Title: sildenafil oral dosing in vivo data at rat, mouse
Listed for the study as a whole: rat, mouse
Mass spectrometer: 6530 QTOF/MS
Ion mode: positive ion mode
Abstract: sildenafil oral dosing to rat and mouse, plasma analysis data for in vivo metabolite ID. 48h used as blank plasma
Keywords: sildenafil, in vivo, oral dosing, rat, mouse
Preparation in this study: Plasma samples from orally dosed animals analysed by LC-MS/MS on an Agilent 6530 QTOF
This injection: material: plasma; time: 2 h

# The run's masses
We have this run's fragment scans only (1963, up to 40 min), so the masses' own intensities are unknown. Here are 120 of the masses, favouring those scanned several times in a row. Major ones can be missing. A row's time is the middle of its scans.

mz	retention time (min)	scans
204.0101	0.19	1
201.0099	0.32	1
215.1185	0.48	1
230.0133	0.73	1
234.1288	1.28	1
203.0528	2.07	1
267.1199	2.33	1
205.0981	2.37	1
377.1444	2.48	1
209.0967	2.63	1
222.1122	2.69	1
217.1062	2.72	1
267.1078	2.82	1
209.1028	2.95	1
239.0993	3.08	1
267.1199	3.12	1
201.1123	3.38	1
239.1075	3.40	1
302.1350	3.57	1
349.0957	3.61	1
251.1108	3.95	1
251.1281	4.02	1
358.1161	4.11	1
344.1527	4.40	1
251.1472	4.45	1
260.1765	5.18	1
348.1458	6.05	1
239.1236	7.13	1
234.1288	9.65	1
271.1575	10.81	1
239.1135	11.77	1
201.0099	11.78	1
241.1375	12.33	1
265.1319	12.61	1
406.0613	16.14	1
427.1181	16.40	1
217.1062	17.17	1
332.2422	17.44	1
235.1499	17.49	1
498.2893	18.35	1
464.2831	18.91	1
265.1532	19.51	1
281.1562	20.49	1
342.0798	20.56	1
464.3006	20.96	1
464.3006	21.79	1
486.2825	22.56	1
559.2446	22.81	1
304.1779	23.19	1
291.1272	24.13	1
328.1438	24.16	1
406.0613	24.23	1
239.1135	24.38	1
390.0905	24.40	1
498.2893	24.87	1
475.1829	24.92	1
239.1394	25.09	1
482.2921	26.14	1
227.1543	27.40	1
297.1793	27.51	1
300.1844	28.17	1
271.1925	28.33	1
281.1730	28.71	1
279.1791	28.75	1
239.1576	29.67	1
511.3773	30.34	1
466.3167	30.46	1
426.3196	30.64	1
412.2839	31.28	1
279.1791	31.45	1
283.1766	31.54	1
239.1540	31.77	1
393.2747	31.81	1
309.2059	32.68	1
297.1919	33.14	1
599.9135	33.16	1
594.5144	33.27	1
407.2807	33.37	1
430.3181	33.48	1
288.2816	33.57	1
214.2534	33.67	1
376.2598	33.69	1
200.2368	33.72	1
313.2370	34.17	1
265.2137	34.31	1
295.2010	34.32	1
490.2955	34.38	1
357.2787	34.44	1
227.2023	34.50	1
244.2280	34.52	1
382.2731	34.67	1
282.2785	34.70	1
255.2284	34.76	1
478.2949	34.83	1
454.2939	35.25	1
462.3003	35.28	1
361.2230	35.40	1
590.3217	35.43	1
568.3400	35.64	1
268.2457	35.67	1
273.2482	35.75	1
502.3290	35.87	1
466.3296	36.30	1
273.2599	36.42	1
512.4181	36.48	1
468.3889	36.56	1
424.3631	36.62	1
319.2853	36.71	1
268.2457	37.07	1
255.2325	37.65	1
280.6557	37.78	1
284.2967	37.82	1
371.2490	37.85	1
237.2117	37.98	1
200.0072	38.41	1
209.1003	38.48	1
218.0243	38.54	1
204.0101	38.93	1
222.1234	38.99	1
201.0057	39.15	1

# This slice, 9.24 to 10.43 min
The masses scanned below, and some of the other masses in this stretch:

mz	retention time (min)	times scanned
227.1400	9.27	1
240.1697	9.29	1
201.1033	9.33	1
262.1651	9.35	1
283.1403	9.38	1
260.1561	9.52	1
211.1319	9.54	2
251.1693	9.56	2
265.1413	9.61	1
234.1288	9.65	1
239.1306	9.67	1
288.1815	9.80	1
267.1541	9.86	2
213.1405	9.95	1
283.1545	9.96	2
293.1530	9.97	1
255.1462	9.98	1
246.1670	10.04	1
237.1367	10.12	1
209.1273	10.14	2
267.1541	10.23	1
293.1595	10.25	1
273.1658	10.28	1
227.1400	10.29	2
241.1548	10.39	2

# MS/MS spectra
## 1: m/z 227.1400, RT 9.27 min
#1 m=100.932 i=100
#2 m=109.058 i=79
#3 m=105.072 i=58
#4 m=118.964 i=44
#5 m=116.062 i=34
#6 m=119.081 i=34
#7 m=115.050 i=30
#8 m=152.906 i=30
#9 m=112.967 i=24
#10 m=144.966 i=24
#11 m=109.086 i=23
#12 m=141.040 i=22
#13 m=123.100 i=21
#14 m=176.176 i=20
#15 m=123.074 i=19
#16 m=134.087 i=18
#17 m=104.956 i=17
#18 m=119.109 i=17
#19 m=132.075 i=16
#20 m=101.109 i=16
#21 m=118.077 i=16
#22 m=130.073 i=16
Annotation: By mass alone: 119.081 C4H11N2O2+, 115.050 C4H7N2O2+.

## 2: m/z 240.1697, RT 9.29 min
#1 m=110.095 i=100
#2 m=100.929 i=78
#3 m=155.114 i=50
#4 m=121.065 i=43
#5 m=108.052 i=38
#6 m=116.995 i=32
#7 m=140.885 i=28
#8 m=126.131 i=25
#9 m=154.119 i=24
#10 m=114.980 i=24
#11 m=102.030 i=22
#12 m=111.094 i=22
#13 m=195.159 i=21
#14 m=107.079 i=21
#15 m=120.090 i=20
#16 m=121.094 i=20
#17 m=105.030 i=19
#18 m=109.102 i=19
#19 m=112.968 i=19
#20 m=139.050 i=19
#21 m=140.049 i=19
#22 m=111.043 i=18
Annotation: By mass alone: 139.050 C6H7N2O2+, 121.065 C8H9O+, 109.102 C8H13+.

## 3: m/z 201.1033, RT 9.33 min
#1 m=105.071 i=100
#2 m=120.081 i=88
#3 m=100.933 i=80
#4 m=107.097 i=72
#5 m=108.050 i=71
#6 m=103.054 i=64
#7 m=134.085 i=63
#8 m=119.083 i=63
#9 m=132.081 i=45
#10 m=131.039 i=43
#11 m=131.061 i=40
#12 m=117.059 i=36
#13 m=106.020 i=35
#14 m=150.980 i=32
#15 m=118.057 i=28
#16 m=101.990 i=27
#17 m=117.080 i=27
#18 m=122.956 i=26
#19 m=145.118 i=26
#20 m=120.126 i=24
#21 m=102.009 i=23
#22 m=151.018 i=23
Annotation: Ion formula probably C12H13N2O+. Some main peaks are unassigned, so the spectrum may be mixed.

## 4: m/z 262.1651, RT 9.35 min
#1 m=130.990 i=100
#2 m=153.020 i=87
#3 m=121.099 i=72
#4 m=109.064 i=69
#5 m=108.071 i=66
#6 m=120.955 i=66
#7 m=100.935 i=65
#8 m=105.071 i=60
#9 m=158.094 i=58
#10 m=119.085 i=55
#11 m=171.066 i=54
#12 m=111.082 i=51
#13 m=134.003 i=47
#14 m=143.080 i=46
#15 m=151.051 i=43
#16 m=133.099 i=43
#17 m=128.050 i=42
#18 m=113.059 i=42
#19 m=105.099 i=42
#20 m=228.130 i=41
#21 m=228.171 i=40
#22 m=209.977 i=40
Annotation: Ion formula probably C12H24NO5+. A better scan would help confirm this. Some main peaks are unassigned, so the spectrum may be mixed.

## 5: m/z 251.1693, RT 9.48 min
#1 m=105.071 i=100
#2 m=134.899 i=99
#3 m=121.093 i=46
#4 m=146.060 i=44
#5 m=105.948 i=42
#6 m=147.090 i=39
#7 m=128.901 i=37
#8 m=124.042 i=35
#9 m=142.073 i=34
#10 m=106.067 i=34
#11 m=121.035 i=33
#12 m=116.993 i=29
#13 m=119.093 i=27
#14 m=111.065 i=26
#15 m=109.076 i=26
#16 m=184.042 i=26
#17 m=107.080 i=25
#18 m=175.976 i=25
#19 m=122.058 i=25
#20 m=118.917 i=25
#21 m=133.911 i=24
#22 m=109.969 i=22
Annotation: No confident match or formula.

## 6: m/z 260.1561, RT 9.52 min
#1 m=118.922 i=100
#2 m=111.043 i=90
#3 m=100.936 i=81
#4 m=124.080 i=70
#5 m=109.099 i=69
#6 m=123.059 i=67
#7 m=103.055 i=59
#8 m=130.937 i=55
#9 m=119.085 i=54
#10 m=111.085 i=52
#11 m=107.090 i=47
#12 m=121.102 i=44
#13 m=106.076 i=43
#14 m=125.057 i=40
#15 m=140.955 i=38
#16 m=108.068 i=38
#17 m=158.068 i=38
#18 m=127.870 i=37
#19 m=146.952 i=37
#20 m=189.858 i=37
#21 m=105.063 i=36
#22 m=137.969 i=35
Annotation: No annotation.

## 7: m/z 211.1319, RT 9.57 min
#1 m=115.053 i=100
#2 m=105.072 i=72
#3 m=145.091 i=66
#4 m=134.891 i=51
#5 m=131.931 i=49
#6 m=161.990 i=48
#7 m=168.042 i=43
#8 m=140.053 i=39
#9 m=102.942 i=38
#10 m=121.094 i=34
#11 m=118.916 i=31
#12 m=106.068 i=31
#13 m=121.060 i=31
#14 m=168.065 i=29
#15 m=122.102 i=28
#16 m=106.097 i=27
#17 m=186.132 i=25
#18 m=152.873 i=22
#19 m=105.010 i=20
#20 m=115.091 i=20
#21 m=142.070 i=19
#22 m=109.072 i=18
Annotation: By mass alone: 106.097 C3H12N3O+.

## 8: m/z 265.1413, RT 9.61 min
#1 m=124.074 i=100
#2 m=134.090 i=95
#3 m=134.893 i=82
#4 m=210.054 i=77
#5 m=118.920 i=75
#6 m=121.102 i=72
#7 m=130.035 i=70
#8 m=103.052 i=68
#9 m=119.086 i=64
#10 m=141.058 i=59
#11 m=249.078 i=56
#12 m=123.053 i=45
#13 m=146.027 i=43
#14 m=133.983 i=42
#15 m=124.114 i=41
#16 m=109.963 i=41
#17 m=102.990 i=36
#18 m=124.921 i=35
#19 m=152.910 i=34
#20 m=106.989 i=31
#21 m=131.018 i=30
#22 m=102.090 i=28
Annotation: By mass alone: 121.102 C9H13+.

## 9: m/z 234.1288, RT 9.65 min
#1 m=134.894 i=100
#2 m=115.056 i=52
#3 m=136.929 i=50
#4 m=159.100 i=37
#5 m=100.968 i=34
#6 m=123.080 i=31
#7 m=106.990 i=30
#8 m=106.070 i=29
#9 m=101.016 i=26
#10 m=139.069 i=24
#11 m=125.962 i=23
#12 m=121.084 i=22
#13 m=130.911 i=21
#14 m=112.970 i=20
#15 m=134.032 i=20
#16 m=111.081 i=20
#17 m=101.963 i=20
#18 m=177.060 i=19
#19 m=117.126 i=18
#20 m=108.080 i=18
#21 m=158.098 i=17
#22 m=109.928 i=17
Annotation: By mass alone: 111.081 C7H11O+.

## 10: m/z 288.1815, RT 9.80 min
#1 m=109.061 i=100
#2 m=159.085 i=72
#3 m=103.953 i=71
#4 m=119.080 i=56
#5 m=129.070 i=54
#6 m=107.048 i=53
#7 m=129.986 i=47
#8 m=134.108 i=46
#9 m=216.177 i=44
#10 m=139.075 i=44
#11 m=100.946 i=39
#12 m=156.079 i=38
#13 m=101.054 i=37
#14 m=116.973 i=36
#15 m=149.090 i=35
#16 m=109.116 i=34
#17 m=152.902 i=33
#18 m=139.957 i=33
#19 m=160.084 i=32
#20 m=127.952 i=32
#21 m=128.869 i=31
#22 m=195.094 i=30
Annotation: Ion formula probably C14H26NO5+. Some main peaks are unassigned, so the spectrum may be mixed.

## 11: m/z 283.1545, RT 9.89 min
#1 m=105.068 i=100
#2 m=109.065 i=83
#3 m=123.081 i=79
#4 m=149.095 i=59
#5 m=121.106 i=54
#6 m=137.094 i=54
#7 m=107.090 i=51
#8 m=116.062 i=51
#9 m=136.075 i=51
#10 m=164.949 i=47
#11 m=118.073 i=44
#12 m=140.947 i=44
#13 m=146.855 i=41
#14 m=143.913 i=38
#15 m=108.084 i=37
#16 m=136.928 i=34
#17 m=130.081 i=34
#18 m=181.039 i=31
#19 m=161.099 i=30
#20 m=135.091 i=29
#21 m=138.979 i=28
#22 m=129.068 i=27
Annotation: Likely formula C15H22O5 ([M+H]+, ion C15H23O5+). Some main peaks are unassigned, so the spectrum may be mixed.

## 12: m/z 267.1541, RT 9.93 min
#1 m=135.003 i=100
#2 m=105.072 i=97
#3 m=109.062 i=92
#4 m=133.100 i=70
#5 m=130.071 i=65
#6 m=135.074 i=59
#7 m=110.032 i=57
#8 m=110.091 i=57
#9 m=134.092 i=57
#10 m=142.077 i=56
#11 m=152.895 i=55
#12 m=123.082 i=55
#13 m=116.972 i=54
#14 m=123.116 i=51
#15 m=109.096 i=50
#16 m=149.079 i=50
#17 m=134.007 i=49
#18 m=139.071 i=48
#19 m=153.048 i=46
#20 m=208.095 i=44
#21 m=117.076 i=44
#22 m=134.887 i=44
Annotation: No annotation.

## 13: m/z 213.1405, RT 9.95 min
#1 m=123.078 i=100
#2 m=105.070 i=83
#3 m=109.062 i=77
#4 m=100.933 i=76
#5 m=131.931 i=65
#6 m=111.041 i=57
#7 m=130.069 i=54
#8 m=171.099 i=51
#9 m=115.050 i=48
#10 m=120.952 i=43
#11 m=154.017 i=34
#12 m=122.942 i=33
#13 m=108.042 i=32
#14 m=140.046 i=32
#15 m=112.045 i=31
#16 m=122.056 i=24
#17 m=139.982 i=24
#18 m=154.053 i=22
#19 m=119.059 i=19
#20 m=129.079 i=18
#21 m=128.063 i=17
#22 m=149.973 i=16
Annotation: By mass alone: 105.070 C8H9+.

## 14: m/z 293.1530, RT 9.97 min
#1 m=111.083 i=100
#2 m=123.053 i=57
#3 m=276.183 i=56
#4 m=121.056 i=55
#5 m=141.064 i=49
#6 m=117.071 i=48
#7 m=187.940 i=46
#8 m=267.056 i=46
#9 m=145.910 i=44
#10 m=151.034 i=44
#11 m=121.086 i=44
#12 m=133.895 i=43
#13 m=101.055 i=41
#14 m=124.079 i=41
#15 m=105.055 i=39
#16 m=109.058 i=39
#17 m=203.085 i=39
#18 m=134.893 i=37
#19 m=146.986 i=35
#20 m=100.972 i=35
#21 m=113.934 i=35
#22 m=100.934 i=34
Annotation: By mass alone: 121.086 C5H13O3+, 105.055 C4H9O3+.

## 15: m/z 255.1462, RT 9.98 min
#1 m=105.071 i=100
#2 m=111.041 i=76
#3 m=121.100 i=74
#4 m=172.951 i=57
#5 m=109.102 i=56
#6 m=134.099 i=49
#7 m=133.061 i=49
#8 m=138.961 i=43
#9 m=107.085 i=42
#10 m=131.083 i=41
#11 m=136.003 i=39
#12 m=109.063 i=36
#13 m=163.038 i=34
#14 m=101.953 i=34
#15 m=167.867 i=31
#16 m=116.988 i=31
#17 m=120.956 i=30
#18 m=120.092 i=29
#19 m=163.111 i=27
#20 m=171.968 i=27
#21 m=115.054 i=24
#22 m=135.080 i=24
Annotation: By mass alone: 115.054 C9H7+, 109.102 C8H13+, 107.085 C8H11+, 105.071 C8H9+.

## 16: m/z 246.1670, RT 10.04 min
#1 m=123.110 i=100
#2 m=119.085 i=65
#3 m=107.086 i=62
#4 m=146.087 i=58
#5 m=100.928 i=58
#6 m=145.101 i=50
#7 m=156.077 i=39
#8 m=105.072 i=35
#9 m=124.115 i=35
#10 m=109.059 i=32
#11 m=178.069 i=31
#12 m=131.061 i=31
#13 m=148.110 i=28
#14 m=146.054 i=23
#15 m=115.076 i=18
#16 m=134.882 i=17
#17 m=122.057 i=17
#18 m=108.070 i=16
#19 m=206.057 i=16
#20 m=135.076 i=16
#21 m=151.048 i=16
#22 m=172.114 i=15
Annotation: Unassigned.

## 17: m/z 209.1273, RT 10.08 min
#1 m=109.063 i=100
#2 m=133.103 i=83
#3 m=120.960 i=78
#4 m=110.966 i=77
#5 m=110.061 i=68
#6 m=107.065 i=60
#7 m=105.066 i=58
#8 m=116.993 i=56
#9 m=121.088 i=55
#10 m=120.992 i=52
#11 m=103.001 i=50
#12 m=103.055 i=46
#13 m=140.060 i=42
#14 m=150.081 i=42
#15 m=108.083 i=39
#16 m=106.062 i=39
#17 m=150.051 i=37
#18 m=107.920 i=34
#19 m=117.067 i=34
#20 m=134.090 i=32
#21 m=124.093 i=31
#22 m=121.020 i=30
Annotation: The ion at 105.066 would be the monomer if this is a proton-bound dimer. By mass alone: 110.061 C6H8NO+, 105.066 C3H9N2O2+, 103.055 C8H7+.

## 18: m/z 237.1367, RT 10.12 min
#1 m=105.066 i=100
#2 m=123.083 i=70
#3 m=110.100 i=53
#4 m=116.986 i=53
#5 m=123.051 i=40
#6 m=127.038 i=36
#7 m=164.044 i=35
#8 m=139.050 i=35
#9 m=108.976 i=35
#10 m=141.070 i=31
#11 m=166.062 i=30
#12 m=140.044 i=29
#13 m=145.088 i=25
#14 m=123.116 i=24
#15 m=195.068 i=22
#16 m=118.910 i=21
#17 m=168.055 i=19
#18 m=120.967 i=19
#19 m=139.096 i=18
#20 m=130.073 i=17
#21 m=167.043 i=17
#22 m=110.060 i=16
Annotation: By mass alone: 141.070 C11H9+, 105.066 C3H9N2O2+.

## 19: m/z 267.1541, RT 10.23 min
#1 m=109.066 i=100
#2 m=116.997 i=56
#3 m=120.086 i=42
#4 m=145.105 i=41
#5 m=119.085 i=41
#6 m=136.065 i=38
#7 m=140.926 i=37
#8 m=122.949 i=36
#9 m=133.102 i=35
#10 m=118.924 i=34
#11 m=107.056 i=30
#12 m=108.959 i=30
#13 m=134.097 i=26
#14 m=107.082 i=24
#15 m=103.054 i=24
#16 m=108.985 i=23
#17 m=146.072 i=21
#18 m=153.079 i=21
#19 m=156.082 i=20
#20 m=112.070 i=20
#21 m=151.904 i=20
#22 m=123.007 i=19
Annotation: By mass alone: 134.097 C9H12N+, 133.102 C10H13+, 109.066 C7H9O+, 103.054 C8H7+.

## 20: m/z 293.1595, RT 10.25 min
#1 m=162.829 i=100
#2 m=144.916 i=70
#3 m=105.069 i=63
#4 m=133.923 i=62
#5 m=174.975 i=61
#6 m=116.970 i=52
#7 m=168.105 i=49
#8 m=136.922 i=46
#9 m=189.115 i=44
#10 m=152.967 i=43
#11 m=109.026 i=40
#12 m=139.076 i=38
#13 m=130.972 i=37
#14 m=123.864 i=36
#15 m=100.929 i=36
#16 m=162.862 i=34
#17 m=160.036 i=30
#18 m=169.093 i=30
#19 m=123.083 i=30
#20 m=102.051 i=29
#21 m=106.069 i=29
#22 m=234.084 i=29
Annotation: No confident match or formula.

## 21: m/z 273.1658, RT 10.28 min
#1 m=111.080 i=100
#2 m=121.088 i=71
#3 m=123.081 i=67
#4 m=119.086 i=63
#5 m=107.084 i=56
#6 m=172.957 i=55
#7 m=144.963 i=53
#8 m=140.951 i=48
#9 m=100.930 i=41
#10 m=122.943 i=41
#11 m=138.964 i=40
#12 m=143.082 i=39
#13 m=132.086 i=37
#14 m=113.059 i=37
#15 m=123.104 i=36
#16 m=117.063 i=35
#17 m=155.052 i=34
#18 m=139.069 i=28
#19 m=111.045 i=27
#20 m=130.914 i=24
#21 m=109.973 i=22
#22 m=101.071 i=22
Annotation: By mass alone: 119.086 C9H11+.

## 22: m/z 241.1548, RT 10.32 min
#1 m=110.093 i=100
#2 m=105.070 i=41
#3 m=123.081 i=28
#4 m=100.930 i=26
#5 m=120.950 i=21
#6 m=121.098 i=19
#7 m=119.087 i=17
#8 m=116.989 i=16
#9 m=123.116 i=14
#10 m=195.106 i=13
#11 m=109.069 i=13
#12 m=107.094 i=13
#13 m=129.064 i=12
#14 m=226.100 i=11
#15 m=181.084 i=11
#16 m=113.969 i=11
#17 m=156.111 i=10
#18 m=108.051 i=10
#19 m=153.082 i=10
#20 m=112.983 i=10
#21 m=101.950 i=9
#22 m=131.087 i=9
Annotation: Ion formula probably C12H21N2O3+. A better scan would help confirm this. Some main peaks are unassigned, so the spectrum may be mixed.

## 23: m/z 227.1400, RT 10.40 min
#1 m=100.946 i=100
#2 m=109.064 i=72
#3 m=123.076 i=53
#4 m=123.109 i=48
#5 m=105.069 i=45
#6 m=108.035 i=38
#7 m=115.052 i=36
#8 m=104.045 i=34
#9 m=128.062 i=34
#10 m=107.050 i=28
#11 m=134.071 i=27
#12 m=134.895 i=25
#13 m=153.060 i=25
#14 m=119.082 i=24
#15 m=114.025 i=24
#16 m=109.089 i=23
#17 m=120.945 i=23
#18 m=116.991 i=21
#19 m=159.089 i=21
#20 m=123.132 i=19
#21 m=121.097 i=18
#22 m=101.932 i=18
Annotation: By mass alone: 121.097 C4H13N2O2+, 119.082 C4H11N2O2+, 105.069 C8H9+.

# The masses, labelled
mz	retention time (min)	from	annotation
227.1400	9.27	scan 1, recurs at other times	unlabelled (perhaps background, or a peak's tail)
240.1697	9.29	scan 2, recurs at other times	unlabelled (perhaps background, or a peak's tail)
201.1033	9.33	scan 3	tentatively C12H13N2O+ (the spectrum may be mixed)
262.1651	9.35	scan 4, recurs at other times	tentatively C12H24NO5+ (the spectrum may be mixed) (perhaps background, or a peak's tail)
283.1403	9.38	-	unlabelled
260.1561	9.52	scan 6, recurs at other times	unlabelled (perhaps background, or a peak's tail)
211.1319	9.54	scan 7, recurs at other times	unlabelled (perhaps background, or a peak's tail)
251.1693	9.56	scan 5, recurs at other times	unlabelled (perhaps background, or a peak's tail)
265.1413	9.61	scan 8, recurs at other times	unlabelled (perhaps background, or a peak's tail)
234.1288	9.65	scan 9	unlabelled
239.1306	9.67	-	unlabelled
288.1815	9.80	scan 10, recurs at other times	tentatively C14H26NO5+ (the spectrum may be mixed) (perhaps background, or a peak's tail)
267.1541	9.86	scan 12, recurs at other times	unlabelled (perhaps background, or a peak's tail)
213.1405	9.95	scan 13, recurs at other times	unlabelled (perhaps background, or a peak's tail)
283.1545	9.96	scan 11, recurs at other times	probably C15H22O5 [M+H]+ (the spectrum may be mixed) (perhaps background, or a peak's tail)
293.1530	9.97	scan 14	unlabelled
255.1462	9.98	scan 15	unlabelled
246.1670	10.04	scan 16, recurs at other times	unlabelled (perhaps background, or a peak's tail)
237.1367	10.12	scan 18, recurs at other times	unlabelled (perhaps background, or a peak's tail)
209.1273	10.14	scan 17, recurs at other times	unlabelled (perhaps background, or a peak's tail)
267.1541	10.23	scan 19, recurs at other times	unlabelled (perhaps background, or a peak's tail)
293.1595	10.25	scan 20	unlabelled
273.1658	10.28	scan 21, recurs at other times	unlabelled (perhaps background, or a peak's tail)
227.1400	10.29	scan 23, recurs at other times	unlabelled (perhaps background, or a peak's tail)
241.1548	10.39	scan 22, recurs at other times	tentatively C12H21N2O3+ (the spectrum may be mixed) (perhaps background, or a peak's tail)